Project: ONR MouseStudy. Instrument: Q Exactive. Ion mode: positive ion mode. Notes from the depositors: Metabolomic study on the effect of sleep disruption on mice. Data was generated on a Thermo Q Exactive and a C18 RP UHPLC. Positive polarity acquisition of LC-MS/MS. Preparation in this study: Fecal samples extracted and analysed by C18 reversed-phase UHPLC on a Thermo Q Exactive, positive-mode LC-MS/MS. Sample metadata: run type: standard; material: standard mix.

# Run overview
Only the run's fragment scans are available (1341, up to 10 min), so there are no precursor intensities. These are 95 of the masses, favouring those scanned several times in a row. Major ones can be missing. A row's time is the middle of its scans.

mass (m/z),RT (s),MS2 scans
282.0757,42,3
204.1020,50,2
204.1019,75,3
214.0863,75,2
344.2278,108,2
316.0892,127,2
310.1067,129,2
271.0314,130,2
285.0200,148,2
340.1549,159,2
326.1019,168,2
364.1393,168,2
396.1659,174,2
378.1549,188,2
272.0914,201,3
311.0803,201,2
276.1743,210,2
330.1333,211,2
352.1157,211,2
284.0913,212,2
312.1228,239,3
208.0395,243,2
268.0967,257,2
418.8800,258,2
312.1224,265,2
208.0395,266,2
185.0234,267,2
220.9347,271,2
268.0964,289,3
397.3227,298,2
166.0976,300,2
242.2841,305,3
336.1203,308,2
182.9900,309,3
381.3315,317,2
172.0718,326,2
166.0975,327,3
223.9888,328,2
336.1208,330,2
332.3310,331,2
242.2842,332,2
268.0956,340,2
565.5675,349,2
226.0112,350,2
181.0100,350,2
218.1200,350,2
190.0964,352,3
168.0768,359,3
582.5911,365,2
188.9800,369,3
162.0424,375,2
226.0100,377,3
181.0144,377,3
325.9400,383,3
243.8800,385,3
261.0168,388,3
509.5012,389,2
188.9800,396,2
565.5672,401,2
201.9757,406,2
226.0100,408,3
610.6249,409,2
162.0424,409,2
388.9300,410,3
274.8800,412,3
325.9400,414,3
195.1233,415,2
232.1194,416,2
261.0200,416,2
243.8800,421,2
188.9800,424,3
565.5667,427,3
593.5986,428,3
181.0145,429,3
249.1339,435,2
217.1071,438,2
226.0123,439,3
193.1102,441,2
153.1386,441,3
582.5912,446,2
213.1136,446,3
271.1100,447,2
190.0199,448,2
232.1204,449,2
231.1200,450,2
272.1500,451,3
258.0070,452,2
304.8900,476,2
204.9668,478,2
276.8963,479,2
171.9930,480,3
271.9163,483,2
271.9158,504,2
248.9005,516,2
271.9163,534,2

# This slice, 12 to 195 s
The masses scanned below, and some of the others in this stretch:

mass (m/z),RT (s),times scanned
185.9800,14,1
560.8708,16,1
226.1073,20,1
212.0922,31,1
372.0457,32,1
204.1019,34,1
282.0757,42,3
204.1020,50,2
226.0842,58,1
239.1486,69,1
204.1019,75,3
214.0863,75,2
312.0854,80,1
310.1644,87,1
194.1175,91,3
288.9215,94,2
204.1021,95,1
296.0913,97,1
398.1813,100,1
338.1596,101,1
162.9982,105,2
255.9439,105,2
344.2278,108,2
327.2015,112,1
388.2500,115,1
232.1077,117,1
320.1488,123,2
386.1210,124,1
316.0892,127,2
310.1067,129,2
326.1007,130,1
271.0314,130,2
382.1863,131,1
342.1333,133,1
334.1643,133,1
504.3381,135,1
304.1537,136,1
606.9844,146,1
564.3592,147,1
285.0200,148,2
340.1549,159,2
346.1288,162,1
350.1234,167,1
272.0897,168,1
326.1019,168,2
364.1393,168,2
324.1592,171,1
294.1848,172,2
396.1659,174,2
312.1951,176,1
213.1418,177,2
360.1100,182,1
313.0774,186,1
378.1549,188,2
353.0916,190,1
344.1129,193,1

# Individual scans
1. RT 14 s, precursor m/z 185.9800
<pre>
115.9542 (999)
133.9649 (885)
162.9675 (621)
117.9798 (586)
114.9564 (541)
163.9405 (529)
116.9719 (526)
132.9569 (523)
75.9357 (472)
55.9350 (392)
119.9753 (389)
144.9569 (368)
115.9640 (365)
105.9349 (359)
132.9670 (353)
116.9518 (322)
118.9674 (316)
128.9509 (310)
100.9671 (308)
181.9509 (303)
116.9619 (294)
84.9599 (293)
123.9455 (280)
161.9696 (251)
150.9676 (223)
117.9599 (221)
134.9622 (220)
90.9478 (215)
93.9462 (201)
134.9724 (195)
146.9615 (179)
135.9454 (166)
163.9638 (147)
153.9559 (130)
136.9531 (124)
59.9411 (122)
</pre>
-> Reads as inorganic or metal-containing ion.

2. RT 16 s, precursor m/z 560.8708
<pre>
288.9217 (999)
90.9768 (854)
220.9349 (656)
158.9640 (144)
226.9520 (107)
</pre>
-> Reads as inorganic or metal-containing ion.

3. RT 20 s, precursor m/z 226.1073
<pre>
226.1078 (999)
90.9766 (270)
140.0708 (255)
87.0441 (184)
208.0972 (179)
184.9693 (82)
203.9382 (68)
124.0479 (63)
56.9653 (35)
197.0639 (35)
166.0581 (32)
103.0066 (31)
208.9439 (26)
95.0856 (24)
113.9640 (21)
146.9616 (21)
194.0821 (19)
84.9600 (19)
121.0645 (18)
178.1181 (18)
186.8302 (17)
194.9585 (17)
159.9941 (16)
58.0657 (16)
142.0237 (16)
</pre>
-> Tentative composition C11H16NO4+. Another ion of the same compound would help confirm this.
Annotated peaks:
  m/z 58.0657 C3H8N+
  m/z 87.0441 C4H7O2+
  m/z 95.0856 C7H11+
  m/z 121.0645 C8H9O+
  m/z 140.0708 C7H10NO2+ loss of C4H6O2
  m/z 194.0821 C10H12NO3+ loss of CH4O
  m/z 208.0972 C11H14NO3+ loss of H2O
  m/z 226.1078 C11H16NO4+ precursor

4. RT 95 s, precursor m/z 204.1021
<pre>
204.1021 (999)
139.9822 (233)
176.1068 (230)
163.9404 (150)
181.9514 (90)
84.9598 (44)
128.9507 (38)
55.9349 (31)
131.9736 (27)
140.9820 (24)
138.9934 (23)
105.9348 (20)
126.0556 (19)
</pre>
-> Reads as inorganic or metal-containing ion. A better scan would help confirm this.

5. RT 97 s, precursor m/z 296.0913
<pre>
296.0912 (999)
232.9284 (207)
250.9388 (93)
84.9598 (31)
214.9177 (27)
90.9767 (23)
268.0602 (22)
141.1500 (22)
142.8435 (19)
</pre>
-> Reads as inorganic or metal-containing ion.

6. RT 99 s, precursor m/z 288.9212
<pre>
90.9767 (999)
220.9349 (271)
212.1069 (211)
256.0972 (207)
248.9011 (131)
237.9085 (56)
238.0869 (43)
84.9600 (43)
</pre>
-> Reads as inorganic or metal-containing ion.

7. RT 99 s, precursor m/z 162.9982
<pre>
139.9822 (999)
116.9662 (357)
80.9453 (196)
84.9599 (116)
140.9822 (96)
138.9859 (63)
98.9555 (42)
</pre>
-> Reads as inorganic or metal-containing ion.

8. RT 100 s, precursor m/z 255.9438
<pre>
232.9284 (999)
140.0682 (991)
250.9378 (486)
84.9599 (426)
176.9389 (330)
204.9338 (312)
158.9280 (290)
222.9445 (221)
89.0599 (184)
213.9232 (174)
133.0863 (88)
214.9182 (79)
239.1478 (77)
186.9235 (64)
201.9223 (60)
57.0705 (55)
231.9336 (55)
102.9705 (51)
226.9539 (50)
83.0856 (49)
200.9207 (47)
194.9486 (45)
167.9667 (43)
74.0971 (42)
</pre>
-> Reads as inorganic or metal-containing ion.

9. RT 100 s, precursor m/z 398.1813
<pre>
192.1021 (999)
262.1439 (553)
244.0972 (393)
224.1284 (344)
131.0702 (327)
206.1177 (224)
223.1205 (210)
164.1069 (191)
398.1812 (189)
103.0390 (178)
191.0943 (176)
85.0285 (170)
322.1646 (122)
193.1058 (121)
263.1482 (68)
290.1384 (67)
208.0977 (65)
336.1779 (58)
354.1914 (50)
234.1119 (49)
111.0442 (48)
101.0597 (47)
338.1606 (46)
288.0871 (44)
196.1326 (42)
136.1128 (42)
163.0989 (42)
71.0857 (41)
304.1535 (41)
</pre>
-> Small ions: 103.0390 C4H7O3+, 85.0285 C4H5O2+.

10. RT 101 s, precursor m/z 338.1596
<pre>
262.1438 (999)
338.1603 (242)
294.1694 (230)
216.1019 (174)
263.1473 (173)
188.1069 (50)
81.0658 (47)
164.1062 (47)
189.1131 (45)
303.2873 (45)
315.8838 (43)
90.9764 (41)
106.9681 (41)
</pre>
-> Tentative composition C17H24NO6+.
Annotated peaks:
  m/z 164.1062 C10H14NO+
  m/z 188.1069 C12H14NO+
  m/z 189.1131 C9H17O4+
  m/z 216.1019 C13H14NO2+
  m/z 262.1438 C15H20NO3+ loss of C2H4O3
  m/z 294.1694 C16H24NO4+ loss of CO2
  m/z 338.1603 C17H24NO6+ precursor

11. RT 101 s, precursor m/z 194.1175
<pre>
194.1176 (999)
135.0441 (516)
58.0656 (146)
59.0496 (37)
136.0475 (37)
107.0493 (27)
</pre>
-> C11H16NO2+; most likely C11H16NO2 as [M]+. No structure assigned.
Structure candidates for C11H16NO2 [M]+, most likely first:
  (4-carboxyphenyl)methyl-trimethylazanium, C[N+](C)(C)Cc1ccc(C(=O)O)cc1 57%
  (3-carboxyphenyl)methyl-trimethylazanium, C[N+](C)(C)Cc1cccc(C(=O)O)c1 6%
  not listed 37%
Annotated peaks:
  m/z 58.0656 C3H8N+
  m/z 59.0496 C3H7O+
  m/z 107.0493 C7H7O+ loss of C4H9NO
  m/z 135.0441 C8H7O2+ loss of C3H9N
  m/z 194.1176 C11H16NO2+ precursor

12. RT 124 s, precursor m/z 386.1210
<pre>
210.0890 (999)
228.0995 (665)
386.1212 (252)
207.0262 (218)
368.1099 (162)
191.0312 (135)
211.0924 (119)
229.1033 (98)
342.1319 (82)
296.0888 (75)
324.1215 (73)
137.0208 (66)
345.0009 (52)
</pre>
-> C18H21NNaO7+; most likely C18H21NO7 as [M+Na]+. No structure assigned.
Annotated peaks:
  m/z 137.0208 C5H6NaO3+
  m/z 191.0312 C8H8NaO4+
  m/z 207.0262 C8H8NaO5+
  m/z 210.0890 C12H13NNaO+
  m/z 228.0995 C12H15NNaO2+
  m/z 296.0888 C15H15NNaO4+ loss of C3H6O3
  m/z 324.1215 C17H19NNaO4+ loss of CH2O3
  m/z 342.1319 C17H21NNaO5+ loss of CO2
  m/z 368.1099 C18H19NNaO6+ loss of H2O
  m/z 386.1212 C18H21NNaO7+ precursor

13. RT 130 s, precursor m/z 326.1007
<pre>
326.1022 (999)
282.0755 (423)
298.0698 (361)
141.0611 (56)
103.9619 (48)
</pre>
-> Tentative composition C18H16NO5+. A better scan would help confirm this.
Annotated peaks:
  m/z 282.0755 C16H12NO4+ loss of C2H4O
  m/z 298.0698 C16H12NO5+ loss of C2H4
  m/z 326.1022 C18H16NO5+ precursor

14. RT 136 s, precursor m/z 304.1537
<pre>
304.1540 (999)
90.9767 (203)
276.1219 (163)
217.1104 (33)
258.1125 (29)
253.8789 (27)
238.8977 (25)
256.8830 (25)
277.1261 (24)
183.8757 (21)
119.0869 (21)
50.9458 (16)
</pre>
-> Precursor loses C2H4 to 276.1219, C2H6O to 258.1125.

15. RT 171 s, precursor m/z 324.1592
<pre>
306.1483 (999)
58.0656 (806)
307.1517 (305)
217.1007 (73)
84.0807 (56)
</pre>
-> C20H22NO3+; most likely C20H21NO3 as [M+H]+. No structure assigned.
Annotated peaks:
  m/z 58.0656 C3H8N+
  m/z 84.0807 C5H10N+
  m/z 217.1007 C17H13+
  m/z 306.1483 C20H20NO2+ loss of H2O

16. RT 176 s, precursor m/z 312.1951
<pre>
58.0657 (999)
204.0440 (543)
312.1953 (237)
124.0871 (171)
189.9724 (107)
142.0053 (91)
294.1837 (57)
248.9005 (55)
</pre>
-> C20H26NO2+; most likely C20H25NO2 as [M+H]+. No structure assigned.
Annotated peaks:
  m/z 58.0657 C3H8N+
  m/z 294.1837 C20H24NO+ loss of H2O
  m/z 312.1953 C20H26NO2+ precursor

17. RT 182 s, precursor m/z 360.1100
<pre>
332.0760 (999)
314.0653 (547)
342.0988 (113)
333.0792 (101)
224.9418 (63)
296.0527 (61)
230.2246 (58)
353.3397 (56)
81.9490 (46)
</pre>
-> C18H18NO7+; most likely C18H17NO7 as [M+H]+. No structure assigned.
Annotated peaks:
  m/z 314.0653 C16H12NO6+ loss of C2H6O
  m/z 332.0760 C16H14NO7+ loss of C2H4
  m/z 342.0988 C18H16NO6+ loss of H2O

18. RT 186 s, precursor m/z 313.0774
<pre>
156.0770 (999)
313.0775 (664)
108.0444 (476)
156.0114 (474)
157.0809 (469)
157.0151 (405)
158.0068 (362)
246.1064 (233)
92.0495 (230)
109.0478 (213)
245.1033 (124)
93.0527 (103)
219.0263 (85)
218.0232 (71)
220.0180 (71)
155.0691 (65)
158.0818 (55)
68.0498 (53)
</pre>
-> Small ions: 92.0495 C6H6N+, 68.0498 C4H6N+.

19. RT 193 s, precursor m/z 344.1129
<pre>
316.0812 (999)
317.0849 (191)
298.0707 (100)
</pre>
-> C18H18NO6+; most likely C18H17NO6 as [M+H]+. No structure assigned.
Annotated peaks:
  m/z 298.0707 C16H12NO5+ loss of C2H6O
  m/z 316.0812 C16H14NO6+ loss of C2H4

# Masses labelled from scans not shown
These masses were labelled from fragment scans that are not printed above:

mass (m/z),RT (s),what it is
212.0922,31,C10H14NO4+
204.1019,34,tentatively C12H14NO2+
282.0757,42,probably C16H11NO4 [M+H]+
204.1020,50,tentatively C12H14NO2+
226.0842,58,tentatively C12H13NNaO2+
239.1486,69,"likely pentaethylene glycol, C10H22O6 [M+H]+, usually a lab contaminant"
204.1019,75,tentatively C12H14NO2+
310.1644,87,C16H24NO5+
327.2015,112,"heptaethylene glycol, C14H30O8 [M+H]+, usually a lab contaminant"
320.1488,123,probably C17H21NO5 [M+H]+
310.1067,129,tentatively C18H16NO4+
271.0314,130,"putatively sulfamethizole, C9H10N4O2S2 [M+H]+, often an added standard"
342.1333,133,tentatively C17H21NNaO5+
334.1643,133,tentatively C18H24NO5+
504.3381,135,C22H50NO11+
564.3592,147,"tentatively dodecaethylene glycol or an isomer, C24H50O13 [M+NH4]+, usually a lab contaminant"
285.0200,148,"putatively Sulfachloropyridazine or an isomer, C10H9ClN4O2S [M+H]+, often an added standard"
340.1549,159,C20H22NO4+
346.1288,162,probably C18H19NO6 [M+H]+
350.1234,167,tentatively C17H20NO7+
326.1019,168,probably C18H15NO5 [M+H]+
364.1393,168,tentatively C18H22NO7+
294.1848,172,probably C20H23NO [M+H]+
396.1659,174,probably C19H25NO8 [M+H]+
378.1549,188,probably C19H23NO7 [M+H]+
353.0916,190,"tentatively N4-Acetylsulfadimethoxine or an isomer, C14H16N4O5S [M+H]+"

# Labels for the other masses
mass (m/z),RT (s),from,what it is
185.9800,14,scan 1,probably an inorganic or metal-containing ion
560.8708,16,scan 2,probably an inorganic or metal-containing ion
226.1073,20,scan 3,tentatively C11H16NO4+
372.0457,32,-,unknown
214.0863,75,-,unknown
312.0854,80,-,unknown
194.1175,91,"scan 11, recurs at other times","probably C11H16NO2 [M]+ (perhaps background, or a peak's tail)"
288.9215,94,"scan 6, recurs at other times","probably an inorganic or metal-containing ion (perhaps background, or a peak's tail)"
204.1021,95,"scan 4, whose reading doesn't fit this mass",unknown
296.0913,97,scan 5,probably an inorganic or metal-containing ion
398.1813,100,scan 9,unknown
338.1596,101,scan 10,tentatively C17H24NO6+
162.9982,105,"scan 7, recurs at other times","probably an inorganic or metal-containing ion (perhaps background, or a peak's tail)"
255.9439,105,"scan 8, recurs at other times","probably an inorganic or metal-containing ion (perhaps background, or a peak's tail)"
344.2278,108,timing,"probably [M+NH4]+ of the molecule that gives 327.2015 (heptaethylene glycol), usually a lab contaminant"
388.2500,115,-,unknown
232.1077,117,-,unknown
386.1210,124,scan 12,probably C18H21NO7 [M+Na]+
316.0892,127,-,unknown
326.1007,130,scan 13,tentatively C18H16NO5+
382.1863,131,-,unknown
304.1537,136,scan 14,unknown
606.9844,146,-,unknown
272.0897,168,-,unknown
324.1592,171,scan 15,probably C20H21NO3 [M+H]+
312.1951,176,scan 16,probably C20H25NO2 [M+H]+
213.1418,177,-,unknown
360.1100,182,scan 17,probably C18H17NO7 [M+H]+
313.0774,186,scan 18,unknown
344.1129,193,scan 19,probably C18H17NO6 [M+H]+

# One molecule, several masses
- At 112 s, 2 masses probably come from one molecule, heptaethylene glycol (C14H30O8), usually a lab contaminant: 327.2015 [M+H]+ and 344.2278 [M+NH4]+.